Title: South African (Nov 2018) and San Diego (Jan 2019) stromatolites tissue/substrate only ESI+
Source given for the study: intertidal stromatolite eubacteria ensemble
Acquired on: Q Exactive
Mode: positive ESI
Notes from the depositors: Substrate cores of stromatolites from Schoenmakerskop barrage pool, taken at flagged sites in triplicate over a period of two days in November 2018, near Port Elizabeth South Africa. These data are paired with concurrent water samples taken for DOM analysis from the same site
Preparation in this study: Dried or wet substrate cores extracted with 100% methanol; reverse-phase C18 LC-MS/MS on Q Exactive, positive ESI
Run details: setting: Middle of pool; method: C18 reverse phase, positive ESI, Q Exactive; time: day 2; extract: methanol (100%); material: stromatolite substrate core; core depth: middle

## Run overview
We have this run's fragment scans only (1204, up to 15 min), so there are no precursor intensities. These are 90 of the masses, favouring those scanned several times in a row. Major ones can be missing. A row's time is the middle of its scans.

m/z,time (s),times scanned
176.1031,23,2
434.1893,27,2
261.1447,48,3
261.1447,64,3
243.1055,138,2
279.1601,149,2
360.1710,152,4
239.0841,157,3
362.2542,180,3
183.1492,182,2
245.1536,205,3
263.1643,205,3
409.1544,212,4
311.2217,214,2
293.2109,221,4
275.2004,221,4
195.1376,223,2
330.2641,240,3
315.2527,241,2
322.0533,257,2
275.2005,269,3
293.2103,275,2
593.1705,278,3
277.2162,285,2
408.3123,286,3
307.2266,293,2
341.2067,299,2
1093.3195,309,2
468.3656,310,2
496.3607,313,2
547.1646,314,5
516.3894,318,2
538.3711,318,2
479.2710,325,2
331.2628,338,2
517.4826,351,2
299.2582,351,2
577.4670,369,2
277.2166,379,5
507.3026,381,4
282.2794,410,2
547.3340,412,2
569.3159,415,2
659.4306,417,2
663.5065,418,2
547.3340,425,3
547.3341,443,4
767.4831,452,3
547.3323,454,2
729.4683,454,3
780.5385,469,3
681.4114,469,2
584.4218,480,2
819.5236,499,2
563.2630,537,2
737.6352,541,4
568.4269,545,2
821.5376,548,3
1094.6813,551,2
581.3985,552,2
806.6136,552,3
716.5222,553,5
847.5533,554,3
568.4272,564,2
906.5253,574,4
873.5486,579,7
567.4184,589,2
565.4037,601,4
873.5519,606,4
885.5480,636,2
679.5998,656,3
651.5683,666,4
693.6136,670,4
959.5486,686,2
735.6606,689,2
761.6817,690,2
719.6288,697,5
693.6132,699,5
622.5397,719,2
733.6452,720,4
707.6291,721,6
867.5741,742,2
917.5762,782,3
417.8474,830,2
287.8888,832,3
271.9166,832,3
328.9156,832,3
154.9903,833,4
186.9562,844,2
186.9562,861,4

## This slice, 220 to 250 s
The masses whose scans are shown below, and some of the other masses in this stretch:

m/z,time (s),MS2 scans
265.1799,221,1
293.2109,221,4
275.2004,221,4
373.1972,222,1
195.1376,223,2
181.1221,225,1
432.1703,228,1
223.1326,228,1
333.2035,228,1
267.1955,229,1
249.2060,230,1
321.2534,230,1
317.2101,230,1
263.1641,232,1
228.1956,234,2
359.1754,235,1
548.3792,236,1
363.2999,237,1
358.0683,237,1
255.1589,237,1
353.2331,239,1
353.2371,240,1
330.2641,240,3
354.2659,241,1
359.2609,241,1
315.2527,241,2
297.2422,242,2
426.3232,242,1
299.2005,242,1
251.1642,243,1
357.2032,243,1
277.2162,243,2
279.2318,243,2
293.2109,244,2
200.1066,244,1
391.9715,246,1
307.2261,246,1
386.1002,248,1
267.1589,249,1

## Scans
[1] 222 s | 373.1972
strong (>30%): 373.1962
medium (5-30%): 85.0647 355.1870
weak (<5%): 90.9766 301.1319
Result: Ion formula probably C20H30NaO5+. (p = 0.51).
Annotated peaks: 85.0647: C5H9O+; 355.1870: C20H28NaO4+ loss of H2O; 373.1962: C20H30NaO5+ (precursor)

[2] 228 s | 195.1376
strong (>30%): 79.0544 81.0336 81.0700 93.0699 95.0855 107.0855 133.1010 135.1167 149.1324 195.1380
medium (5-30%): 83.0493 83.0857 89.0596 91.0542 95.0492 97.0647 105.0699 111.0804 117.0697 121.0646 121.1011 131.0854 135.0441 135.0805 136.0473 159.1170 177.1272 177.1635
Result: Ion formula C12H19O2+; adduct and structure open. (p = 1.00).
Annotated peaks: 79.0544: C6H7+ loss of C6H12O2; 81.0336: C5H5O+ loss of C7H14O; 81.0700: C6H9+ loss of C6H10O2; 83.0493: C5H7O+ loss of C7H12O; 83.0857: C6H11+ loss of C6H8O2; 91.0542: C7H7+ loss of C5H12O2; 93.0699: C7H9+ loss of C5H10O2; 95.0492: C6H7O+ loss of C6H12O; 95.0855: C7H11+ loss of C5H8O2; 97.0647: C6H9O+ loss of C6H10O; 105.0699: C8H9+ loss of C4H10O2; 107.0855: C8H11+ loss of C4H8O2; 111.0804: C7H11O+ loss of C5H8O; 117.0697: C9H9+; 121.0646: C8H9O+ loss of C4H10O; 121.1011: C9H13+ loss of C3H6O2; 131.0854: C10H11+; 133.1010: C10H13+ loss of C2H6O2; 135.0805: C9H11O+ loss of C3H8O; 135.1167: C10H15+ loss of C2H4O2; 149.1324: C11H17+ loss of CH2O2; 159.1170: C12H15+ loss of 2 H2O; 177.1272: C12H17O+ loss of H2O; 195.1380: C12H19O2+ (precursor)

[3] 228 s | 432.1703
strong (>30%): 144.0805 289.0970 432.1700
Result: Ion formula probably C28H22N3O2+. A better scan would help confirm this. (p = 0.81).
Annotated peaks: 144.0805: C10H10N+; 289.0970: C18H13N2O2+ loss of C10H9N; 432.1700: C28H22N3O2+ (precursor)

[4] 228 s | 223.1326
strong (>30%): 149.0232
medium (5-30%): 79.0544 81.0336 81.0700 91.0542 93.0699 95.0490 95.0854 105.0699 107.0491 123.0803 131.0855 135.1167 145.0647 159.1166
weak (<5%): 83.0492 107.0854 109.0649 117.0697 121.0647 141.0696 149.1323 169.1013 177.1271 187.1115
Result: Likely formula C13H18O3 ([M+H]+, ion C13H19O3+). (p = 0.78).
Annotated peaks: 79.0544: C6H7+ loss of C7H12O3; 81.0336: C5H5O+ loss of C8H14O2; 81.0700: C6H9+ loss of C7H10O3; 91.0542: C7H7+ loss of C6H12O3; 93.0699: C7H9+ loss of C6H10O3; 95.0490: C6H7O+ loss of C7H12O2; 95.0854: C7H11+ loss of C6H8O3; 105.0699: C8H9+ loss of C5H10O3; 107.0491: C7H7O+ loss of C6H12O2; 107.0854: C8H11+ loss of C5H8O3; 117.0697: C9H9+ loss of C4H10O3; 121.0647: C8H9O+ loss of C5H10O2; 123.0803: C8H11O+ loss of C5H8O2; 131.0855: C10H11+ loss of C3H8O3; 135.1167: C10H15+ loss of C3H4O3; 145.0647: C10H9O+; 159.1166: C12H15+ loss of CH2O2 + H2O; 169.1013: C13H13+ loss of 3 H2O; 187.1115: C13H15O+ loss of 2 H2O

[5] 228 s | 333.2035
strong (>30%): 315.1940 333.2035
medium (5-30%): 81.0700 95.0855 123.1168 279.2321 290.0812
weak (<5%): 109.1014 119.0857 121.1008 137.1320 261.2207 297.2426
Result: Ion formula C18H30NaO4+; adduct and structure open. This ion alone may not settle the call. (p = 0.98).
Annotated peaks: 81.0700: C6H9+; 95.0855: C7H11+; 109.1014: C8H13+; 119.0857: C9H11+; 121.1008: C9H13+; 123.1168: C9H15+; 137.1320: C10H17+ loss of C8H13NaO4; 315.1940: C18H28NaO3+ loss of H2O; 333.2035: C18H30NaO4+ (precursor)

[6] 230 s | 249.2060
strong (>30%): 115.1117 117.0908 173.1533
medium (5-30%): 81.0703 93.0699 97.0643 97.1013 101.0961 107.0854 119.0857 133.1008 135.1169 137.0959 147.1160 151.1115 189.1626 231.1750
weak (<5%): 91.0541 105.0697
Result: Likely formula C13H28O4 ([M+H]+, ion C13H29O4+). (p = 0.94). Class: Organooxygen compounds.
Annotated peaks: 81.0703: C6H9+; 91.0541: C7H7+; 93.0699: C7H9+; 97.0643: C6H9O+; 97.1013: C7H13+; 101.0961: C6H13O+ loss of C7H16O3; 105.0697: C8H9+; 107.0854: C8H11+; 115.1117: C7H15O+ loss of C6H14O3; 117.0908: C6H13O2+ loss of C7H16O2; 119.0857: C9H11+; 133.1008: C10H13+; 135.1169: C10H15+; 147.1160: C11H15+; 151.1115: C10H15O+; 173.1533: C10H21O2+ loss of C3H8O2

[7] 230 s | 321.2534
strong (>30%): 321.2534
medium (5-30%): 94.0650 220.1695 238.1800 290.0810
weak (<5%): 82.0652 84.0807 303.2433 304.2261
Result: Ion formula probably C19H33N2O2+. (p = 0.72).
Annotated peaks: 82.0652: C5H8N+; 84.0807: C5H10N+; 94.0650: C6H8N+; 220.1695: C14H22NO+ loss of C5H11NO; 238.1800: C14H24NO2+ loss of C5H9N; 303.2433: C19H31N2O+ loss of H2O; 304.2261: C19H30NO2+ loss of NH3; 321.2534: C19H33N2O2+ (precursor)

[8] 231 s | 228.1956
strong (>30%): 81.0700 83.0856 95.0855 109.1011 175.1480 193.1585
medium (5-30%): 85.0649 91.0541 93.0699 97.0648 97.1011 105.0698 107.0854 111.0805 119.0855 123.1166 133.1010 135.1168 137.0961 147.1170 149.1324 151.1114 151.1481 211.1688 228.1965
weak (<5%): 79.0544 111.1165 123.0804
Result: Ion formula C13H26NO2+; adduct and structure open. (p = 1.00). Class: Fatty Acyls.
Annotated peaks: 79.0544: C6H7+; 81.0700: C6H9+ loss of C7H17NO2; 83.0856: C6H11+ loss of C7H15NO2; 85.0649: C5H9O+ loss of C8H17NO; 91.0541: C7H7+; 93.0699: C7H9+; 95.0855: C7H11+ loss of C6H15NO2; 97.0648: C6H9O+ loss of C7H17NO; 97.1011: C7H13+ loss of C6H13NO2; 105.0698: C8H9+; 107.0854: C8H11+; 109.1011: C8H13+ loss of C5H13NO2; 111.0805: C7H11O+ loss of C6H15NO; 111.1165: C8H15+ loss of C5H11NO2; 119.0855: C9H11+; 123.0804: C8H11O+; 123.1166: C9H15+ loss of C4H11NO2; 133.1010: C10H13+; 135.1168: C10H15+; 147.1170: C11H15+; 149.1324: C11H17+; 151.1114: C10H15O+; 151.1481: C11H19+ loss of C2H7NO2; 175.1480: C13H19+ loss of 2 H2O + NH3; 193.1585: C13H21O+ loss of H2O + NH3; 211.1688: C13H23O2+ loss of NH3; 228.1965: C13H26NO2+ (precursor)

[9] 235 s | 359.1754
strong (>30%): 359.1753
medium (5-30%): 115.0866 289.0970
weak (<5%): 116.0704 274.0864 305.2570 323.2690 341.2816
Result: Ion formula probably C23H23N2O2+. (p = 0.71).
Annotated peaks: 115.0866: C5H11N2O+; 116.0704: C5H10NO2+; 274.0864: C18H12NO2+ loss of C5H11N; 289.0970: C18H13N2O2+ loss of C5H10; 359.1753: C23H23N2O2+ (precursor)

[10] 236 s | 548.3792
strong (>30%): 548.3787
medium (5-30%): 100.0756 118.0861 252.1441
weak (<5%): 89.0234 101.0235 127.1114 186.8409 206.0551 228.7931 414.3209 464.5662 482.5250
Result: Ion formula probably C28H54NO9+. (p = 0.59).
Annotated peaks: 89.0234: C3H5O3+; 100.0756: C5H10NO+; 101.0235: C4H5O3+; 118.0861: C5H12NO2+; 127.1114: C8H15O+; 252.1441: C10H22NO6+; 414.3209: C23H44NO5+ loss of C5H10O4; 548.3787: C28H54NO9+ (precursor)

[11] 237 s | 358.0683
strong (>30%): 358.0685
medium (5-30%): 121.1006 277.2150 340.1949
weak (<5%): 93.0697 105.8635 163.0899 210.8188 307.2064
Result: Ion formula C19H13NNaO5+; adduct and structure open. This ion alone may not settle the call.

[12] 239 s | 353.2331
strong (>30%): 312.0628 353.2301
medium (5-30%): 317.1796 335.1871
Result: Ion formula probably C20H33O5+. This ion alone may not settle the call. Some main peaks are unassigned, so the spectrum may be mixed.

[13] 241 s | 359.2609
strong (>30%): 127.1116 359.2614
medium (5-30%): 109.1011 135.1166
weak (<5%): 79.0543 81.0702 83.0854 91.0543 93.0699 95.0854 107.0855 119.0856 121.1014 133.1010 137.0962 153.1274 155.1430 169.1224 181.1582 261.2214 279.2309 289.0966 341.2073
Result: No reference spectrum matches. Tentative formulas, best first: C20H39O3S+, score 0.33. Small ions: 169.1224 C10H17O2+, 153.1274 C10H17O+, 137.0962 C9H13O+, 135.1166 C10H15+, 127.1116 C8H15O+, 119.0856 C9H11+, 109.1011 C8H13+, 107.0855 C8H11+, 95.0854 C7H11+, 93.0699 C7H9+, 83.0854 C6H11+, 81.0702 C6H9+.

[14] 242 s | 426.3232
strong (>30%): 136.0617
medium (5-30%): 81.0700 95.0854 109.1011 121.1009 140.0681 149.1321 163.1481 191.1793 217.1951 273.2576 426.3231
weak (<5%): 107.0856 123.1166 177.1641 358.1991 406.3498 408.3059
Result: Ion formula probably C25H40N5O+. (p = 0.66).
Annotated peaks: 81.0700: C6H9+; 95.0854: C7H11+; 109.1011: C8H13+; 121.1009: C9H13+; 136.0617: C5H6N5+; 149.1321: C11H17+; 163.1481: C12H19+; 177.1641: C13H21+; 191.1793: C14H23+; 217.1951: C16H25+; 273.2576: C20H33+ loss of C5H7N5O; 426.3231: C25H40N5O+ (precursor)

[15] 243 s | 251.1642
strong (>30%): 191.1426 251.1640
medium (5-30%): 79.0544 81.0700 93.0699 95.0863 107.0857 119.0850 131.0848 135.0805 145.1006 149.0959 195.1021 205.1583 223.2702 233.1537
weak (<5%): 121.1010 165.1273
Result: Ion formula C15H23O3+; adduct and structure open. (p = 1.00).
Annotated peaks: 79.0544: C6H7+ loss of C9H16O3; 81.0700: C6H9+ loss of C9H14O3; 93.0699: C7H9+ loss of C8H14O3; 95.0863: C7H11+ loss of C8H12O3; 107.0857: C8H11+ loss of C7H12O3; 119.0850: C9H11+ loss of C6H12O3; 121.1010: C9H13+ loss of C6H10O3; 131.0848: C10H11+ loss of C5H12O3; 135.0805: C9H11O+ loss of C6H12O2; 145.1006: C11H13+ loss of C4H10O3; 149.0959: C10H13O+ loss of C5H10O2; 165.1273: C11H17O+ loss of C4H6O2; 191.1426: C13H19O+ loss of C2H4O2; 195.1021: C11H15O3+ loss of C4H8; 205.1583: C14H21O+ loss of CH2O2; 233.1537: C15H21O2+ loss of H2O; 251.1640: C15H23O3+ (precursor)

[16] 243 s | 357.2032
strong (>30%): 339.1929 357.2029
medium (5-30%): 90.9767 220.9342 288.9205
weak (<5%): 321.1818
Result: Ion formula probably C20H30NaO4+. (p = 0.58).
Annotated peaks: 339.1929: C20H28NaO3+ loss of H2O; 357.2029: C20H30NaO4+ (precursor)

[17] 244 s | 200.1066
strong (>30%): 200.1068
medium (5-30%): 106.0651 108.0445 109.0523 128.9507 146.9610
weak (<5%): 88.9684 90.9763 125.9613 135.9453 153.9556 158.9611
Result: Likely formula C13H13NO ([M+H]+, ion C13H14NO+).

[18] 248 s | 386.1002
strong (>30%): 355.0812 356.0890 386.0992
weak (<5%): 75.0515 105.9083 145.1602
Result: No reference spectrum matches. Tentative formulas, best first: C16H21NO8P+, score 0.48; C17H21ClNO7+, score 0.16. Losses from the precursor: CH2O to 356.0890.

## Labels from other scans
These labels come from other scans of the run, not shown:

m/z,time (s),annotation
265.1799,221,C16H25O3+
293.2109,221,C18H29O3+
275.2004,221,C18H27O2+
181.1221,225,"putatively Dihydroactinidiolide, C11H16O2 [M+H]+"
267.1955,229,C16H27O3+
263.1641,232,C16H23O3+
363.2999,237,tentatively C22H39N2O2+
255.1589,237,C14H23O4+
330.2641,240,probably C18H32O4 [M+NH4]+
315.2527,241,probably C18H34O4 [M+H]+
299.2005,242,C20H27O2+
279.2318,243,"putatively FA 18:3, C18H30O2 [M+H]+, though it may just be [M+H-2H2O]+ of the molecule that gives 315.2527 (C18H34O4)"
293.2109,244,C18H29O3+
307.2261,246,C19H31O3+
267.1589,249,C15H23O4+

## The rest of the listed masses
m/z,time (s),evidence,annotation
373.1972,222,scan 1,tentatively C20H30NaO5+
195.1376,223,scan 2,C12H19O2+
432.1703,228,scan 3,tentatively C28H22N3O2+
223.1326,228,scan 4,probably C13H18O3 [M+H]+
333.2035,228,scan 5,probably C18H30NaO4+
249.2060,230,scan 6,probably C13H28O4 [M+H]+
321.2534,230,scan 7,tentatively C19H33N2O2+
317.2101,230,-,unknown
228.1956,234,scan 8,C13H26NO2+
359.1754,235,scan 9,tentatively C23H23N2O2+
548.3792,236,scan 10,tentatively C28H54NO9+
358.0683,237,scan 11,probably C19H13NNaO5+
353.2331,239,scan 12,tentatively C20H33O5+ (the spectrum may be mixed)
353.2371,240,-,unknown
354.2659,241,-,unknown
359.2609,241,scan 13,unknown
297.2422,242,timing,probably [M+H-H2O]+ of the molecule that gives 315.2527 (C18H34O4)
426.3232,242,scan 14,tentatively C25H40N5O+
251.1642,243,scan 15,C15H23O3+
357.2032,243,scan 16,tentatively C20H30NaO4+
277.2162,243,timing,probably [M+H-2H2O]+ of the molecule that gives 330.2641 (C18H32O4)
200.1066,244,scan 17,probably C13H13NO [M+H]+
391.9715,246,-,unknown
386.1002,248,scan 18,unknown

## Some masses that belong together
- At 240 s, 2 masses probably come from one molecule, C18H32O4: 330.2641 [M+NH4]+ and 277.2162 [M+H-2H2O]+.
- At 241 s, 2 masses probably come from one molecule, C18H34O4: 315.2527 [M+H]+ and 297.2422 [M+H-H2O]+.